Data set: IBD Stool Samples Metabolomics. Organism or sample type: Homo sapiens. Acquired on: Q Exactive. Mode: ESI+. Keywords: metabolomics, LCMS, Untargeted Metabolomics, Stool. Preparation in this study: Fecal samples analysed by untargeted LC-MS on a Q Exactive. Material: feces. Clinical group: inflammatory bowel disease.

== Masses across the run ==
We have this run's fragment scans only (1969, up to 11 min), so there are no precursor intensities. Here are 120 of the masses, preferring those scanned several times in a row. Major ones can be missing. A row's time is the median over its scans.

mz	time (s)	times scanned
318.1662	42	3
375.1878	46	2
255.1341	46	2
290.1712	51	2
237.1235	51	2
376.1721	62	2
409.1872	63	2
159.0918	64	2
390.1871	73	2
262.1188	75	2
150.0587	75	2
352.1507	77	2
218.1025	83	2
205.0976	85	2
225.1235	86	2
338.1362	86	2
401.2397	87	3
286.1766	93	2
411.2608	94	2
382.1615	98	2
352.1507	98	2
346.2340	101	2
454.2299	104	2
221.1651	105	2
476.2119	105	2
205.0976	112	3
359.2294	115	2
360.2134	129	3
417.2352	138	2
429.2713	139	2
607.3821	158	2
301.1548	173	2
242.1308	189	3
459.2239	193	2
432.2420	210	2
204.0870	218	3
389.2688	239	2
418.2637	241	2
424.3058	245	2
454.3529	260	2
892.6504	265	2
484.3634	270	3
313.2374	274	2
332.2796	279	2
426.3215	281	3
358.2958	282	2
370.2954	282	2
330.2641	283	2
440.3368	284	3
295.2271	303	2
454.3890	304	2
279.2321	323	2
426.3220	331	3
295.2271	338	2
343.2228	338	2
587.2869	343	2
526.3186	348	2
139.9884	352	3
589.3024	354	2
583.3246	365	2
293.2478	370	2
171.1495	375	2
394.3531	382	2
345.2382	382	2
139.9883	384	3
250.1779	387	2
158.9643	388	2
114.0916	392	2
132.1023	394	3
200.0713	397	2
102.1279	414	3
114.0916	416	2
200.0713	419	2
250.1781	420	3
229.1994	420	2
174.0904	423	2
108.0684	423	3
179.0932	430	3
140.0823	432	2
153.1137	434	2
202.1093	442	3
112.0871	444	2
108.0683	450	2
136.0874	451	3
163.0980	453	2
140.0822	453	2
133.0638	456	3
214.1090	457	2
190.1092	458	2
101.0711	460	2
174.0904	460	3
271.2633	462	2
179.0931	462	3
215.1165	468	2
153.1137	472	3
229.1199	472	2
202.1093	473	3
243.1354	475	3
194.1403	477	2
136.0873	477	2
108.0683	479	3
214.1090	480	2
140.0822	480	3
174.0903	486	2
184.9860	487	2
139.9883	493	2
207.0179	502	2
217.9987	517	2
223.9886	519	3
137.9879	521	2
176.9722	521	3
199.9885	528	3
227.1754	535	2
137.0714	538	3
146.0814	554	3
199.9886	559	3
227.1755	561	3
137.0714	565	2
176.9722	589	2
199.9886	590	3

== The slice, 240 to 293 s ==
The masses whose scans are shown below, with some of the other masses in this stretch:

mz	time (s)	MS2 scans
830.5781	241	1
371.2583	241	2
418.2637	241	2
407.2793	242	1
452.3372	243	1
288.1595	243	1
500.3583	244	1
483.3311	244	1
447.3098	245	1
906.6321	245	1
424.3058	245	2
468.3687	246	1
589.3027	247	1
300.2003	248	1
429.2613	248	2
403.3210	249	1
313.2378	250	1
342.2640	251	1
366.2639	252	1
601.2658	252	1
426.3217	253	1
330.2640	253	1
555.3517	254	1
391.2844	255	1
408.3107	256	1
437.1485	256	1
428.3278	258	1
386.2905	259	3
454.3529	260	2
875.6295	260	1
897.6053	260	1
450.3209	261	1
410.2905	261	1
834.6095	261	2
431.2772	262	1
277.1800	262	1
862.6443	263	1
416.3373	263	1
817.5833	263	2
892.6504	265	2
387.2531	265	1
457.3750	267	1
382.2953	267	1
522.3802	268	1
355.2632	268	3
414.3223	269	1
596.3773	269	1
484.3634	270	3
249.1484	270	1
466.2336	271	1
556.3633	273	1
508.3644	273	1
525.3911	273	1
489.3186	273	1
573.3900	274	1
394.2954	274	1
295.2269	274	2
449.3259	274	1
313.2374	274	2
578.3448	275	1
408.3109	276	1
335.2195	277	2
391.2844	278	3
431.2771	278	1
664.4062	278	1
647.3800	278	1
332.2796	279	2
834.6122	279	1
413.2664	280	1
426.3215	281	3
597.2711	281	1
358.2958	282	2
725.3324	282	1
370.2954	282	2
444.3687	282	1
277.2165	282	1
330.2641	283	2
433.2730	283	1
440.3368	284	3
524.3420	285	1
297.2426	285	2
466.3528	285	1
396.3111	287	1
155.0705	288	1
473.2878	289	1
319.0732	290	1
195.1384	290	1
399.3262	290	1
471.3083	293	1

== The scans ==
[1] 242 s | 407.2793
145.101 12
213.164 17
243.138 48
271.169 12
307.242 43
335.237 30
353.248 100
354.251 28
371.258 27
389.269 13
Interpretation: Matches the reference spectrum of 3-alpha-7-beta-12-keto. Formula C24H38O5, ion [M+H]+, structure C1(O)CCC2(C)C(C1)CC(O)C1C2CC(=O)C2(C)C(C(C)CCC(=O)O)CCC12. Stereochemistry is not determined.
Peaks: m/z 389.269 C24H37O4+ (H2O lost); m/z 371.258 C24H35O3+ (2 H2O lost); m/z 353.248 C24H33O2+ (3 H2O lost); m/z 335.237 C24H31O+; m/z 307.242 C23H31+; m/z 213.164 C16H21+ (C8H18O5 lost); m/z 145.101 C11H13+

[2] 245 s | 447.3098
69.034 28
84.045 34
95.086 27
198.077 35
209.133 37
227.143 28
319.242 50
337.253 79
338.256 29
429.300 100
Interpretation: Ion C27H43O5+, likely [M+H-2H2O]+ of C27H46O7; structure open. Class: Steroids and steroid derivatives.
Peaks: m/z 429.300 C27H41O4+ (H2O lost); m/z 337.253 C24H33O+; m/z 319.242 C24H31+; m/z 227.143 C16H19O+; m/z 209.133 C16H17+; m/z 95.086 C7H11+; m/z 69.034 C4H5O+
Structure candidates for C27H46O7 [M+H-2H2O]+, most likely first: CC(CCC(=O)OCC(O)CO)C1CCC2C3C(O)CC4CC(O)CCC4(C)C3CC(O)C12C (in silico) (0.11); CC(CCC(=O)OC(CO)CO)C1CCC2C3C(O)CC4CC(O)CCC4(C)C3CC(O)C12C (in silico) (0.03); other (0.86)

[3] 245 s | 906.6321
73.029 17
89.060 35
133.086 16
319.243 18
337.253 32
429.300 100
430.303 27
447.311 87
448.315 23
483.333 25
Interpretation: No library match. Formula: undetermined. Fragments with one fitting formula: 133.086 C6H13O3+, 89.060 C4H9O2+, 73.029 C3H5O2+.

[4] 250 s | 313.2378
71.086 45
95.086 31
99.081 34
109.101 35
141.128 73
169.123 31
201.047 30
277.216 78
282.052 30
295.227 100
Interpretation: Ion formula C18H33O4+; adduct and structure open.
Peaks: m/z 295.227 C18H31O3+ (H2O lost); m/z 277.216 C18H29O2+ (2 H2O lost); m/z 169.123 C10H17O2+ (C8H16O2 lost); m/z 141.128 C9H17O+ (C9H16O3 lost); m/z 109.101 C8H13+; m/z 99.081 C6H11O+; m/z 95.086 C7H11+; m/z 71.086 C5H11+

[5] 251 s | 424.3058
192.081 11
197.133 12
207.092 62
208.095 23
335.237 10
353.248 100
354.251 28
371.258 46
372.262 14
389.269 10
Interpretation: Appears at about the same time as scan 1, and together they fit one molecule, C24H38O5, as [M+H]+ there and [M+NH4]+ here. That would make the ion C24H42NO5+.
Peaks: m/z 389.269 C24H37O4+ (H2O + NH3 lost); m/z 371.258 C24H35O3+ (2 H2O + NH3 lost); m/z 353.248 C24H33O2+; m/z 335.237 C24H31O+; m/z 197.133 C15H17+; m/z 192.081 C14H10N+

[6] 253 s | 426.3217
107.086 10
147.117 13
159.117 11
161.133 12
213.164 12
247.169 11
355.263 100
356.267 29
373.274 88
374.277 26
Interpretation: Putatively cholic acid (C24H40O5, [M+NH4]+): CC(CCC(=O)O)C1CCC2C3C(O)CC4CC(O)CCC4(C)C3CC(O)C12C.
Peaks: m/z 373.274 C24H37O3+ (2 H2O + NH3 lost); m/z 355.263 C24H35O2+; m/z 213.164 C16H21+; m/z 161.133 C12H17+; m/z 159.117 C12H15+; m/z 147.117 C11H15+; m/z 107.086 C8H11+

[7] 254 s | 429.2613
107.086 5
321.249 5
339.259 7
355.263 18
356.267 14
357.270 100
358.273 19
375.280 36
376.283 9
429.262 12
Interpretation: Ion C24H38NaO5+, likely [M+Na]+ of C24H38O5; structure open. Some main peaks are unassigned, so the spectrum may be mixed.

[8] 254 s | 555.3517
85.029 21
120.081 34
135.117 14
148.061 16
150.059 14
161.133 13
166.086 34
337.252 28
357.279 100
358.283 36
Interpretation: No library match. Formula: undetermined. Fragments with one fitting formula: 161.133 C12H17+, 148.061 C5H10NO4+, 135.117 C10H15+, 120.081 C8H10N+, 85.029 C4H5O2+.

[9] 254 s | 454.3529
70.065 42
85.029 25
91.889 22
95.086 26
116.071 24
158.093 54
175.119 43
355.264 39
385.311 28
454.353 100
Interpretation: [M+H]+ of CAR 19:2;O, C26H47NO5 (rule-based lipid annotation).
Peaks: m/z 454.353 C26H48NO5+ precursor; m/z 355.264 C24H35O2+; m/z 116.071 C5H10NO2+; m/z 95.086 C7H11+; m/z 85.029 C4H5O2+; m/z 70.065 C4H8N+

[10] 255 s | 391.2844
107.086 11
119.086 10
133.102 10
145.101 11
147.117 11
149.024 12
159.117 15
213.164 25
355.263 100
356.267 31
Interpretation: C24H40O5, seen as [M+H-H2O]+. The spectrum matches cholic acid, CC(CCC(=O)O)C1CCC2C3C(O)CC4CC(O)CCC4(C)C3CC(O)C12C (MSI level 2). The spectrum does not separate it from 1,3,12-Trihydroxycholan-24-oic acid (CC(CCC(=O)O)C1CCC2C3CCC4CC(O)CC(O)C4(C)C3CC(O)C12C).
Peaks: m/z 355.263 C24H35O2+ (2 H2O lost); m/z 213.164 C16H21+ (C8H18O4 lost); m/z 159.117 C12H15+; m/z 147.117 C11H15+; m/z 145.101 C11H13+; m/z 133.102 C10H13+; m/z 119.086 C9H11+; m/z 107.086 C8H11+

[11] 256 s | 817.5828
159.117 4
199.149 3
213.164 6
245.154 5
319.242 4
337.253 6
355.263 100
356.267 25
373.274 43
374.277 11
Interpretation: Ion formula C48H81O10+; adduct and structure open.
Peaks: m/z 373.274 C24H37O3+; m/z 355.263 C24H35O2+; m/z 337.253 C24H33O+; m/z 319.242 C24H31+; m/z 245.154 C16H21O2+; m/z 213.164 C16H21+; m/z 159.117 C12H15+

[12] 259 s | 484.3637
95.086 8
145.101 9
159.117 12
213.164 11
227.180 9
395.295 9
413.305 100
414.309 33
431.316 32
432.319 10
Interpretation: Ion C27H50NO6+, likely [M+NH4]+ of C27H46O6; structure open.
Peaks: m/z 431.316 C27H43O4+ (2 H2O + NH3 lost); m/z 413.305 C27H41O3+; m/z 395.295 C27H39O2+; m/z 227.180 C17H23+; m/z 213.164 C16H21+; m/z 159.117 C12H15+; m/z 145.101 C11H13+; m/z 95.086 C7H11+
Structure candidates for C27H46O6 [M+NH4]+, most likely first: CC(CCC(O)C(C)C(=O)O)C1CCC2C3C(O)CC4CC(O)CCC4(C)C3CC(O)C12C (0.13); CC(CCCC(C)(O)C(=O)O)C1CCC2C3C(O)CC4CC(O)CCC4(C)C3CC(O)C12C (0.11); CC(CCC(O)C(C)C(=O)O)C1C(O)CC2C3C(O)CC4CC(O)CCC4(C)C3CCC21C (0.03); other (0.73)

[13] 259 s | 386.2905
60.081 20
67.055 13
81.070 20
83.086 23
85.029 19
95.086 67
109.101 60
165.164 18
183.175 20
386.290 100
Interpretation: Ion C21H40NO5+, likely [M+H]+ of C21H39NO5; structure open.
Peaks: m/z 386.290 C21H40NO5+ precursor; m/z 183.175 C12H23O+; m/z 165.164 C12H21+; m/z 109.101 C8H13+; m/z 95.086 C7H11+; m/z 85.029 C4H5O2+; m/z 83.086 C6H11+; m/z 81.070 C6H9+; m/z 67.055 C5H7+; m/z 60.081 C3H10N+

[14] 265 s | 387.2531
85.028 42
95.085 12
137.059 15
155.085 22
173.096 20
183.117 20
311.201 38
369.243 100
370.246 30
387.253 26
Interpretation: Ion C24H35O4+, likely [M+H]+ of C24H34O4; structure open. This scan alone may not settle the call.
Peaks: m/z 387.253 C24H35O4+ precursor; m/z 369.243 C24H33O3+ (H2O lost); m/z 311.201 C21H27O2+ (C3H8O2 lost); m/z 183.117 C14H15+; m/z 173.096 C12H13O+; m/z 85.028 C4H5O2+
Structure candidates for C24H34O4 [M+H]+, most likely first: CC(CCC(=O)O)C1CCC2C3C(=O)C=C4C=C(O)CCC4(C)C3CCC12C (0.08); Proligestone, CCC1OC2(C(C)=O)CCC3(O1)C1CCC4=CC(=O)CCC4(C)C1CCC23C (0.07); 12alpha-hydroxy-3-oxochola-4,6-dien-24-oate, CC(CCC(=O)O)C1CCC2C3C=CC4=CC(=O)CCC4(C)C3CC(O)C12C (0.05); 1,7-Dioxo-5beta-chol-2-en-24-oic acid, CC(CCC(=O)O)C1CCC2C3C(=O)CC4CC=CC(=O)C4(C)C3CCC12C (0.04); other (0.76)

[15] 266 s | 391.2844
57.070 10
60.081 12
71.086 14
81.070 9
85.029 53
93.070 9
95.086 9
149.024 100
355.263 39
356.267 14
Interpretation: Ion formula C24H39O4+; adduct and structure open.
Peaks: m/z 355.263 C24H35O2+ (2 H2O lost); m/z 149.024 C8H5O3+; m/z 95.086 C7H11+; m/z 93.070 C7H9+; m/z 85.029 C4H5O2+; m/z 81.070 C6H9+; m/z 71.086 C5H11+; m/z 57.070 C4H9+

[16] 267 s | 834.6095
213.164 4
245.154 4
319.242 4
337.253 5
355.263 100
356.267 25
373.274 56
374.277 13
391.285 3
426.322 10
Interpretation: Ion formula C48H84NO10+; adduct and structure open.
Peaks: m/z 426.322 C24H44NO5+; m/z 373.274 C24H37O3+; m/z 355.263 C24H35O2+; m/z 337.253 C24H33O+; m/z 213.164 C16H21+

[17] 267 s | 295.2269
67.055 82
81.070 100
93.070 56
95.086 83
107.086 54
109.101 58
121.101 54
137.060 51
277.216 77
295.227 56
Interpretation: Ion formula C18H31O3+; adduct and structure open.
Peaks: m/z 295.227 C18H31O3+ precursor; m/z 277.216 C18H29O2+ (H2O lost); m/z 137.060 C8H9O2+ (C10H22O lost); m/z 121.101 C9H13+ (C9H18O3 lost); m/z 109.101 C8H13+ (C10H18O3 lost); m/z 107.086 C8H11+ (C10H20O3 lost); m/z 95.086 C7H11+; m/z 93.070 C7H9+; m/z 81.070 C6H9+; m/z 67.055 C5H7+

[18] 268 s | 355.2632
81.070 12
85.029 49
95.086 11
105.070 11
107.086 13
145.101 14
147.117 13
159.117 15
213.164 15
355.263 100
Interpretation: Ion formula C24H35O2+; adduct and structure open. Class: Steroids and steroid derivatives. Possibly formed in the source.
Peaks: m/z 355.263 C24H35O2+ precursor; m/z 213.164 C16H21+ (C8H14O2 lost); m/z 159.117 C12H15+ (C12H20O2 lost); m/z 147.117 C11H15+; m/z 145.101 C11H13+; m/z 107.086 C8H11+; m/z 105.070 C8H9+; m/z 95.086 C7H11+; m/z 85.029 C4H5O2+; m/z 81.070 C6H9+

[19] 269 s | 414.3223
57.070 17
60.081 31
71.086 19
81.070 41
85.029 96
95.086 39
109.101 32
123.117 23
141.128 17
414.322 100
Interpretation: [M+H]+ of CAR 16:1;O, C23H43NO5 (rule-based lipid annotation).
Peaks: m/z 414.322 C23H44NO5+ precursor; m/z 141.128 C9H17O+; m/z 123.117 C9H15+; m/z 109.101 C8H13+; m/z 95.086 C7H11+; m/z 85.029 C4H5O2+; m/z 81.070 C6H9+; m/z 71.086 C5H11+; m/z 60.081 C3H10N+; m/z 57.070 C4H9+

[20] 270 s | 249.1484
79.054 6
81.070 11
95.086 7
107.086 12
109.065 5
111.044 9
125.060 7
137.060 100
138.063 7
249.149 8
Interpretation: Ion formula C15H21O3+; adduct and structure open.
Peaks: m/z 249.149 C15H21O3+ precursor; m/z 137.060 C8H9O2+ (C7H12O lost); m/z 125.060 C7H9O2+ (C8H12O lost); m/z 111.044 C6H7O2+ (C9H14O lost); m/z 109.065 C7H9O+ (C8H12O2 lost); m/z 107.086 C8H11+ (C7H10O3 lost); m/z 95.086 C7H11+ (C8H10O3 lost); m/z 81.070 C6H9+ (C9H12O3 lost); m/z 79.054 C6H7+ (C9H14O3 lost)

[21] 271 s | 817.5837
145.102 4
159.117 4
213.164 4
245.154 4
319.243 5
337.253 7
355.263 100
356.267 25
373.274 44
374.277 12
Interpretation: Ion formula C48H81O10+; adduct and structure open.
Peaks: m/z 373.274 C24H37O3+; m/z 355.263 C24H35O2+; m/z 337.253 C24H33O+; m/z 319.243 C24H31+; m/z 245.154 C16H21O2+; m/z 159.117 C12H15+

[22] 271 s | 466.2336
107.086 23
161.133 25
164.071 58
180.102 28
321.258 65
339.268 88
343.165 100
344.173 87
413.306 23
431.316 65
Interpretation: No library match. Formula: undetermined. Fragments with one fitting formula: 161.133 C12H17+, 107.086 C8H11+.

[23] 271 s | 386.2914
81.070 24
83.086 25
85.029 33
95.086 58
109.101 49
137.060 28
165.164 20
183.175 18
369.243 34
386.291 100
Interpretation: Lipid: CAR 14:1;O (C21H39NO5, [M+H]+).
Peaks: m/z 386.291 C21H40NO5+ precursor; m/z 183.175 C12H23O+; m/z 165.164 C12H21+; m/z 137.060 C8H9O2+; m/z 109.101 C8H13+; m/z 95.086 C7H11+; m/z 85.029 C4H5O2+; m/z 83.086 C6H11+; m/z 81.070 C6H9+

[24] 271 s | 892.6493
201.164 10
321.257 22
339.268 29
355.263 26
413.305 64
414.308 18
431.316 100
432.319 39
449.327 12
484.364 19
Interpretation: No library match. Formula: undetermined.

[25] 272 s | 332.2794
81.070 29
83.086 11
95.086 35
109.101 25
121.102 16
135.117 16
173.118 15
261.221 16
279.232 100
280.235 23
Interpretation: Ion C18H38NO4+, likely [M+NH4]+ of C18H34O4; structure open.
Peaks: m/z 279.232 C18H31O2+ (2 H2O + NH3 lost); m/z 261.221 C18H29O+; m/z 173.118 C9H17O3+ (C9H21NO lost); m/z 135.117 C10H15+; m/z 121.102 C9H13+; m/z 109.101 C8H13+; m/z 95.086 C7H11+; m/z 83.086 C6H11+; m/z 81.070 C6H9+

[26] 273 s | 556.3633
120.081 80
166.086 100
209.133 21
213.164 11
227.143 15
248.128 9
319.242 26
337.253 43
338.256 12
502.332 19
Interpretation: Level 2: Phe-CA | C33H49NO6 | [M+H]+ | CC12C(O)CC3C(C(O)CC4CC(O)CCC43C)C1CCC2C(C)CCC(=O)NC(Cc1ccccc1)C(=O)O.
Peaks: m/z 502.332 C33H44NO3+ (3 H2O lost); m/z 337.253 C24H33O+; m/z 319.242 C24H31+; m/z 248.128 C14H18NO3+ (*C(C)CCC(=O)NC(Cc1ccccc1)C(=O)O); m/z 227.143 C16H19O+; m/z 213.164 C16H21+; m/z 209.133 C16H17+; m/z 166.086 C9H12NO2+ (*NC(Cc1ccccc1)C(=O)O); m/z 120.081 C8H10N+ phenylalanine immonium

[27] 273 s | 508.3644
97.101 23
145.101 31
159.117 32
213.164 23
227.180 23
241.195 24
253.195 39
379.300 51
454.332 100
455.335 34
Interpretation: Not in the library, but it fragments like glycocholic acid (CC(CCC(O)=NCC(=O)O)C1CCC2C3C(O)CC4CC(O)CCC4(C)C3CC(O)C12C) offset by +42.0470 = +C3H6. Likely C29H49NO6, observed as [M+H]+. The formula is firmer than the structure.
Peaks: m/z 454.332 C29H44NO3+ (3 H2O lost); m/z 379.300 C27H39O+; m/z 253.195 C19H25+; m/z 241.195 C18H25+; m/z 227.180 C17H23+; m/z 213.164 C16H21+; m/z 159.117 C12H15+; m/z 145.101 C11H13+; m/z 97.101 C7H13+

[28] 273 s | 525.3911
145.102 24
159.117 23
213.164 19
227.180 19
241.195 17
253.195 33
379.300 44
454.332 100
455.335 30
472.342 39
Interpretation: Comes out with scan 27, and the two masses fit one molecule, C29H49NO6, as [M+H]+ there and [M+NH4]+ here. The ion is then C29H53N2O6+.
Peaks: m/z 472.342 C29H46NO4+ (2 H2O + NH3 lost); m/z 454.332 C29H44NO3+; m/z 379.300 C27H39O+; m/z 253.195 C19H25+; m/z 241.195 C18H25+; m/z 227.180 C17H23+; m/z 213.164 C16H21+; m/z 159.117 C12H15+; m/z 145.102 C11H13+

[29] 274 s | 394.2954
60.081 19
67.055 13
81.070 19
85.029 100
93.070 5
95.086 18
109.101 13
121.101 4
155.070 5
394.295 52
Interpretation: CAR 16:3, C23H39NO4, [M+H]+; acylcarnitine by its class-specific fragments.
Peaks: m/z 394.295 C23H40NO4+ precursor; m/z 155.070 C8H11O3+; m/z 121.101 C9H13+; m/z 109.101 C8H13+; m/z 95.086 C7H11+; m/z 93.070 C7H9+; m/z 85.029 C4H5O2+; m/z 81.070 C6H9+; m/z 67.055 C5H7+; m/z 60.081 C3H10N+

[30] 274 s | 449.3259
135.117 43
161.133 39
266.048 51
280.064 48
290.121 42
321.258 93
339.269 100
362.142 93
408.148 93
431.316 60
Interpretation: Tentative composition C27H45O5+.
Peaks: m/z 431.316 C27H43O4+ (H2O lost); m/z 339.269 C24H35O+; m/z 321.258 C24H33+; m/z 161.133 C12H17+; m/z 135.117 C10H15+

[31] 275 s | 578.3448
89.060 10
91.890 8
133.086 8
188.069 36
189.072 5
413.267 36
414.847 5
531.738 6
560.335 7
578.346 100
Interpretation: Elutes with scan 26, and the two masses fit one molecule, C33H49NO6, as [M+H]+ there and [M+Na]+ here. Likely Phe-CA, CC(CCC(=O)NC(Cc1ccccc1)C(=O)O)C1CCC2C3C(O)CC4CC(O)CCC4(C)C3CC(O)C12C or a close isomer (C33H49NO6, [M+Na]+). Class: Steroids and steroid derivatives.
Peaks: m/z 578.346 C33H49NNaO6+ precursor; m/z 560.335 C33H47NNaO5+ (H2O lost); m/z 413.267 C24H38NaO4+ (C9H11NO2 lost); m/z 188.069 C9H11NNaO2+
Structure candidates for C33H49NO6 [M+Na]+, most likely first: Phe-CA, CC(CCC(=O)NC(Cc1ccccc1)C(=O)O)C1CCC2C3C(O)CC4CC(O)CCC4(C)C3CC(O)C12C (0.13); CC(CCC(=O)NCC(=O)OCc1ccccc1)C1CCC2C3C(O)CC4CC(O)CCC4(C)C3CC(O)C12C (0.04); other (0.83)

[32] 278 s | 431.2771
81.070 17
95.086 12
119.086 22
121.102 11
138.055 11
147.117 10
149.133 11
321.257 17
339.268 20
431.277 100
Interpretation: Tentatively cholic acid, CC(CCC(=O)O)C1CCC2C3C(O)CC4CC(O)CCC4(C)C3CC(O)C12C or a related isomer (C24H40O5, [M+Na]+).
Peaks: m/z 431.277 C24H40NaO5+ precursor; m/z 339.268 C24H35O+; m/z 149.133 C11H17+; m/z 147.117 C11H15+; m/z 121.102 C9H13+; m/z 119.086 C9H11+; m/z 95.086 C7H11+; m/z 81.070 C6H9+
Structure candidates for C24H40O5 [M+Na]+, most likely first: cholic acid, CC(CCC(=O)O)C1CCC2C3C(O)CC4CC(O)CCC4(C)C3CC(O)C12C (0.09); avicholic acid, CC(CCC(=O)O)C1C(O)CC2C3C(O)CC4CC(O)CCC4(C)C3CCC21C (0.06); 6a,12a-Dihydroxylithocholic acid, CC(CCC(=O)O)C1CCC2C3CC(O)C4CC(O)CCC4(C)C3CC(O)C12C (0.05); CC(CCC(=O)O)C1CCC2C3C(O)CC4CC(O)CCC4(C)C3C(O)CC12C (0.03); other (0.77)

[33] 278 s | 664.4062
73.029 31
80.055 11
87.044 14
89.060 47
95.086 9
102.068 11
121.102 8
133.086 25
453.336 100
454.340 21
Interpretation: Tentative composition C36H58NO10+.
Peaks: m/z 453.336 C30H45O3+; m/z 121.102 C9H13+; m/z 95.086 C7H11+; m/z 87.044 C4H7O2+; m/z 73.029 C3H5O2+
Structure candidates for C36H54O10 [M+NH4]+, most likely first: CC1(C)CCC2(C(=O)O)CCC3(C)C(=CCC4C5(C)CCC(OC6OC(C(=O)O)C(O)C(O)C6O)C(C)(C=O)C5CCC43C)C2C1 (0.17); CC1(C)CCC2(C(=O)O)CCC3(C)C(=CCC4C5(C)CCC(OC(=O)C6OC(O)C(O)C(O)C6O)C(C)(C=O)C5CCC43C)C2C1 (0.11); CC1(C(=O)O)CCC2(C)CCC3(C)C(=CC(=O)C4C5(C)CCC(OC6OC(C(=O)O)C(O)C(O)C6O)C(C)(C)C5CCC43C)C2C1 (0.08); other (0.64)

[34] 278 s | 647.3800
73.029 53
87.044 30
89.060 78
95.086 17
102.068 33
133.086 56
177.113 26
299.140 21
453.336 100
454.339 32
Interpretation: Tentatively CC1(C(=O)O)CCC2(C)CCC3(C)C(=CC(=O)C4C5(C)CCC(OC6OC(C(=O)O)C(O)C(O)C6O)C(C)(C)C5CCC43C)C2C1 or a related isomer (C36H54O10, [M+H]+).
Peaks: m/z 453.336 C30H45O3+ (C6H10O7 lost); m/z 95.086 C7H11+; m/z 87.044 C4H7O2+; m/z 73.029 C3H5O2+
Structure candidates for C36H54O10 [M+H]+, most likely first: CC1(C(=O)O)CCC2(C)CCC3(C)C(=CC(=O)C4C5(C)CCC(OC6OC(C(=O)O)C(O)C(O)C6O)C(C)(C)C5CCC43C)C2C1 (0.37); CC1(C(=O)O)CCC2(C)CCC3(C)C(=CC(=O)C4C5(C)CCC(OC(=O)C(O)C(O)C(O)C(O)C=O)C(C)(C)C5CCC43C)C2C1 (0.03); other (0.60)

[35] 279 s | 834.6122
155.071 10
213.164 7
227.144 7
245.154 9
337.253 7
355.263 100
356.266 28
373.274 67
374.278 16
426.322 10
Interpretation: Ion formula C48H84NO10+; adduct and structure open.
Peaks: m/z 426.322 C24H44NO5+; m/z 373.274 C24H37O3+; m/z 355.263 C24H35O2+; m/z 337.253 C24H33O+; m/z 245.154 C16H21O2+; m/z 213.164 C16H21+; m/z 155.071 C8H11O3+

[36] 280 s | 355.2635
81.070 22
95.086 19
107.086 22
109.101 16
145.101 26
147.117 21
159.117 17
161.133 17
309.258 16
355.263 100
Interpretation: Ion formula C24H35O2+; adduct and structure open. Possibly formed in the source.
Peaks: m/z 355.263 C24H35O2+ precursor; m/z 309.258 C23H33+ (CH2O2 lost); m/z 161.133 C12H17+ (C12H18O2 lost); m/z 159.117 C12H15+ (C12H20O2 lost); m/z 147.117 C11H15+; m/z 145.101 C11H13+; m/z 109.101 C8H13+; m/z 107.086 C8H11+; m/z 95.086 C7H11+; m/z 81.070 C6H9+

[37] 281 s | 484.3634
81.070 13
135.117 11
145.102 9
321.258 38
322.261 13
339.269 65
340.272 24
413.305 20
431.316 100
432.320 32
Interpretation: Ion C27H50NO6+, likely [M+NH4]+ of C27H46O6; structure open. Class: Steroids and steroid derivatives.
Peaks: m/z 431.316 C27H43O4+ (2 H2O + NH3 lost); m/z 413.305 C27H41O3+; m/z 339.269 C24H35O+; m/z 321.258 C24H33+; m/z 145.102 C11H13+; m/z 135.117 C10H15+; m/z 81.070 C6H9+
Structure candidates for C27H46O6 [M+NH4]+, most likely first: CC(CCC(=O)OCC(O)CO)C1CCC2C3CCC4CC(O)CCC4(C)C3CC(O)C12C (in silico) (0.08); CC(CCC(=O)OCC(O)CO)C1CCC2C3C(O)CC4CC(O)CCC4(C)C3CCC12C (in silico) (0.03); other (0.89)

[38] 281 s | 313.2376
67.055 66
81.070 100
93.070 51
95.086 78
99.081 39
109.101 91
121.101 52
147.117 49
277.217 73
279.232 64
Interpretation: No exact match. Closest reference: FA 18:1;O2 ([M+H-H2O]+ 297.2424), shifted by +15.9949 (+O). Ion formula C18H33O4+. Most simply an extra oxygen (hydroxylated or oxidized form), position undetermined. Treat the relationship as a lead only.
Peaks: m/z 277.217 C18H29O2+ (2 H2O lost); m/z 147.117 C11H15+; m/z 121.101 C9H13+ (C9H20O4 lost); m/z 109.101 C8H13+; m/z 99.081 C6H11O+; m/z 95.086 C7H11+; m/z 93.070 C7H9+; m/z 81.070 C6H9+; m/z 67.055 C5H7+

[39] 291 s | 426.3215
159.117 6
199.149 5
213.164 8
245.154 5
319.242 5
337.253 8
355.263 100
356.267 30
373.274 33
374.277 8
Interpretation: This mass peaks at the same time as that of scan 32, and the two masses fit one molecule, C24H40O5, as [M+Na]+ there and [M+NH4]+ here. [M+NH4]+, C24H40O5, C12(C)CCC(O)CC1CC(O)C1C2CC(O)C2(C)C(C(C)CCC(=O)O)CCC12, cholic acid [level 2].
Peaks: m/z 373.274 C24H37O3+ (2 H2O + NH3 lost); m/z 355.263 C24H35O2+; m/z 337.253 C24H33O+; m/z 213.164 C16H21+; m/z 199.149 C15H19+; m/z 159.117 C12H15+

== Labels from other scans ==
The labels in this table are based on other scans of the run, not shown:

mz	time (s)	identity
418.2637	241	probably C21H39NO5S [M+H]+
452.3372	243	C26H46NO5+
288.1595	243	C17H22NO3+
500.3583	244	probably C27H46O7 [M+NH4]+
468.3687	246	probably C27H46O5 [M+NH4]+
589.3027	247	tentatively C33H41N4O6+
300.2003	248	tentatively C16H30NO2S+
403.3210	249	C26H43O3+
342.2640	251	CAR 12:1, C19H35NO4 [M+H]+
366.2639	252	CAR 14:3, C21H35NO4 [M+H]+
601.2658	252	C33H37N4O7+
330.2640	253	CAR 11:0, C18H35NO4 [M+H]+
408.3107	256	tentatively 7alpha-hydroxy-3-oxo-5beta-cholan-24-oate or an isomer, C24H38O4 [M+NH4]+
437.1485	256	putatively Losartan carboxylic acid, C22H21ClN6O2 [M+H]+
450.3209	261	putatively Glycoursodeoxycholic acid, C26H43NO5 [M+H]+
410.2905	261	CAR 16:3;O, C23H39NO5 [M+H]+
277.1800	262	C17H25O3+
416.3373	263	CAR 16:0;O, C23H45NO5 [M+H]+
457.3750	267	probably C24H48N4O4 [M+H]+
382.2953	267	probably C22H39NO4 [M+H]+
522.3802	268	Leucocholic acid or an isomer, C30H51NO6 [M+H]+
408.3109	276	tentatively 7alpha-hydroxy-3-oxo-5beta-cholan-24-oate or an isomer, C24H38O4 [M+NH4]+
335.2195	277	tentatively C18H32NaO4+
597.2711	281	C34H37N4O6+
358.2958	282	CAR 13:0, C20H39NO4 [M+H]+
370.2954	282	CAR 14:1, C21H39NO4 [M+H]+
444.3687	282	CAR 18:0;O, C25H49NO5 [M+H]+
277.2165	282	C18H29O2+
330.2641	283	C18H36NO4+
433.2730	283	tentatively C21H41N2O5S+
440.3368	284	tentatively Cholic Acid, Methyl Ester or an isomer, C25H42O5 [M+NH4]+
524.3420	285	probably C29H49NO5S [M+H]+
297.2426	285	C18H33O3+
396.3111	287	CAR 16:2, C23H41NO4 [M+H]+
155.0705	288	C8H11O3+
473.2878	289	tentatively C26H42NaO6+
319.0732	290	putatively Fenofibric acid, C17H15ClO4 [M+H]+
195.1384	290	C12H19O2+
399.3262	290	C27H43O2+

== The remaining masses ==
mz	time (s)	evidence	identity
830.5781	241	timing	probably [2M+NH4]+ of the molecule that gives 407.2793 (putatively 3-alpha-7-beta-12-keto)
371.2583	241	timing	probably [M+H-2H2O]+ of the molecule that gives 407.2793 (putatively 3-alpha-7-beta-12-keto)
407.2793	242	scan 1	putatively 3-alpha-7-beta-12-keto, C24H38O5 [M+H]+
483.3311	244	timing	probably [M+H]+ of the molecule that gives 500.3583 (C27H46O7)
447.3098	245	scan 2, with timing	probably [M+H-2H2O]+ of the molecule that gives 500.3583 (C27H46O7)
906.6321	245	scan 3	no label
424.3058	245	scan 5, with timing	probably [M+NH4]+ of the molecule that gives 407.2793 (putatively 3-alpha-7-beta-12-keto)
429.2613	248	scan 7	probably C24H38O5 [M+Na]+ (the spectrum may be mixed)
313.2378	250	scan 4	C18H33O4+
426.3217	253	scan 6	putatively cholic acid, C24H40O5 [M+NH4]+
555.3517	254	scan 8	no label
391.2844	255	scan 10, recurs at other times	putatively cholic acid or an isomer, C24H40O5 [M+H-H2O]+ (perhaps background, or a peak's tail)
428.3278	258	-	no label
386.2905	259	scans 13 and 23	CAR 14:1;O, C21H39NO5 [M+H]+
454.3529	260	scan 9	CAR 19:2;O, C26H47NO5 [M+H]+
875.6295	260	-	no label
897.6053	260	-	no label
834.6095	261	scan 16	C48H84NO10+
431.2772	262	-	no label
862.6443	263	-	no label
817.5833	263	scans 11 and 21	C48H81O10+
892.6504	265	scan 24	no label
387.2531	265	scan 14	probably C24H34O4 [M+H]+
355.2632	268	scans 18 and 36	C24H35O2+
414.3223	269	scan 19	CAR 16:1;O, C23H43NO5 [M+H]+
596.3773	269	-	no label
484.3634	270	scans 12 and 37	probably C27H46O6 [M+NH4]+
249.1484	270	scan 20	C15H21O3+
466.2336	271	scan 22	no label
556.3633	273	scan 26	putatively Phe-CA, C33H49NO6 [M+H]+
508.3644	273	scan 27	probably C29H49NO6 [M+H]+
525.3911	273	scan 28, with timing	probably [M+NH4]+ of the molecule that gives 508.3644 (C29H49NO6)
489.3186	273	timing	probably [M+Na]+ of the molecule that gives 484.3634 (C27H46O6)
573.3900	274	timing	probably [M+NH4]+ of the molecule that gives 556.3633 (putatively Phe-CA)
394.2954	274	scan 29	CAR 16:3, C23H39NO4 [M+H]+
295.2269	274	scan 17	C18H31O3+
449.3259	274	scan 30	tentatively C27H45O5+
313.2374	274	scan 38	C18H33O4+
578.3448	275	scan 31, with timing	probably [M+Na]+ of the molecule that gives 556.3633 (putatively Phe-CA)
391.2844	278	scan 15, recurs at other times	C24H39O4+ (perhaps background, or a peak's tail)
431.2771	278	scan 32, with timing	probably [M+Na]+ of the molecule that gives 426.3215 (putatively cholic acid)
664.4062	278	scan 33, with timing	probably [M+NH4]+ of the molecule that gives 647.3800 (C36H54O10)
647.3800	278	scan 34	tentatively CC1(C(=O)O)CCC2(C)CCC3(C)C(=CC(=O)C4C5(C)CCC(OC6OC(C(=O)O)C(O)C(O)C6O)C(C)(C)C5CCC43C)C2C1 or an isomer, C36H54O10 [M+H]+
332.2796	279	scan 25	probably C18H34O4 [M+NH4]+
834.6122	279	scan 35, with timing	probably [2M+NH4]+ of the molecule that gives 426.3215 (putatively cholic acid)
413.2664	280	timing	probably [M+Na]+ of the molecule that gives 408.3109 (tentatively 7alpha-hydroxy-3-oxo-5beta-cholan-24-oate or an isomer)
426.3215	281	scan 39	putatively cholic acid, C24H40O5 [M+NH4]+
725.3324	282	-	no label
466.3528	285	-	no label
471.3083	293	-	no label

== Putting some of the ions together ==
- At 242 s, 4 masses probably come from one molecule, putatively 3-alpha-7-beta-12-keto (C24H38O5): 407.2793 [M+H]+, 424.3058 [M+NH4]+, 371.2583 [M+H-2H2O]+ and 830.5781 [2M+NH4]+.
- At 244 s, 3 masses probably come from one molecule, C27H46O7: 500.3583 [M+NH4]+, 483.3311 [M+H]+ and 447.3098 [M+H-2H2O]+.
- At 270 s, 2 masses probably come from one molecule, C27H46O6: 484.3634 [M+NH4]+ and 489.3186 [M+Na]+.
- At 273 s, 3 masses probably come from one molecule, putatively Phe-CA (C33H49NO6): 556.3633 [M+H]+, 578.3448 [M+Na]+ and 573.3900 [M+NH4]+.
- At 273 s, 2 masses probably come from one molecule, C29H49NO6: 508.3644 [M+H]+ and 525.3911 [M+NH4]+.
- At 276 s, 2 masses probably come from one molecule, tentatively 7alpha-hydroxy-3-oxo-5beta-cholan-24-oate or an isomer (C24H38O4): 408.3109 [M+NH4]+ and 413.2664 [M+Na]+.
- At 278 s, 2 masses probably come from one molecule, tentatively CC1(C(=O)O)CCC2(C)CCC3(C)C(=CC(=O)C4C5(C)CCC(OC6OC(C(=O)O)C(O)C(O)C6O)C(C)(C)C5CCC43C)C2C1 or an isomer (C36H54O10): 647.3800 [M+H]+ and 664.4062 [M+NH4]+.
- At 281 s, 3 masses probably come from one molecule, putatively cholic acid (C24H40O5): 426.3215 [M+NH4]+, 431.2771 [M+Na]+ and 834.6122 [2M+NH4]+.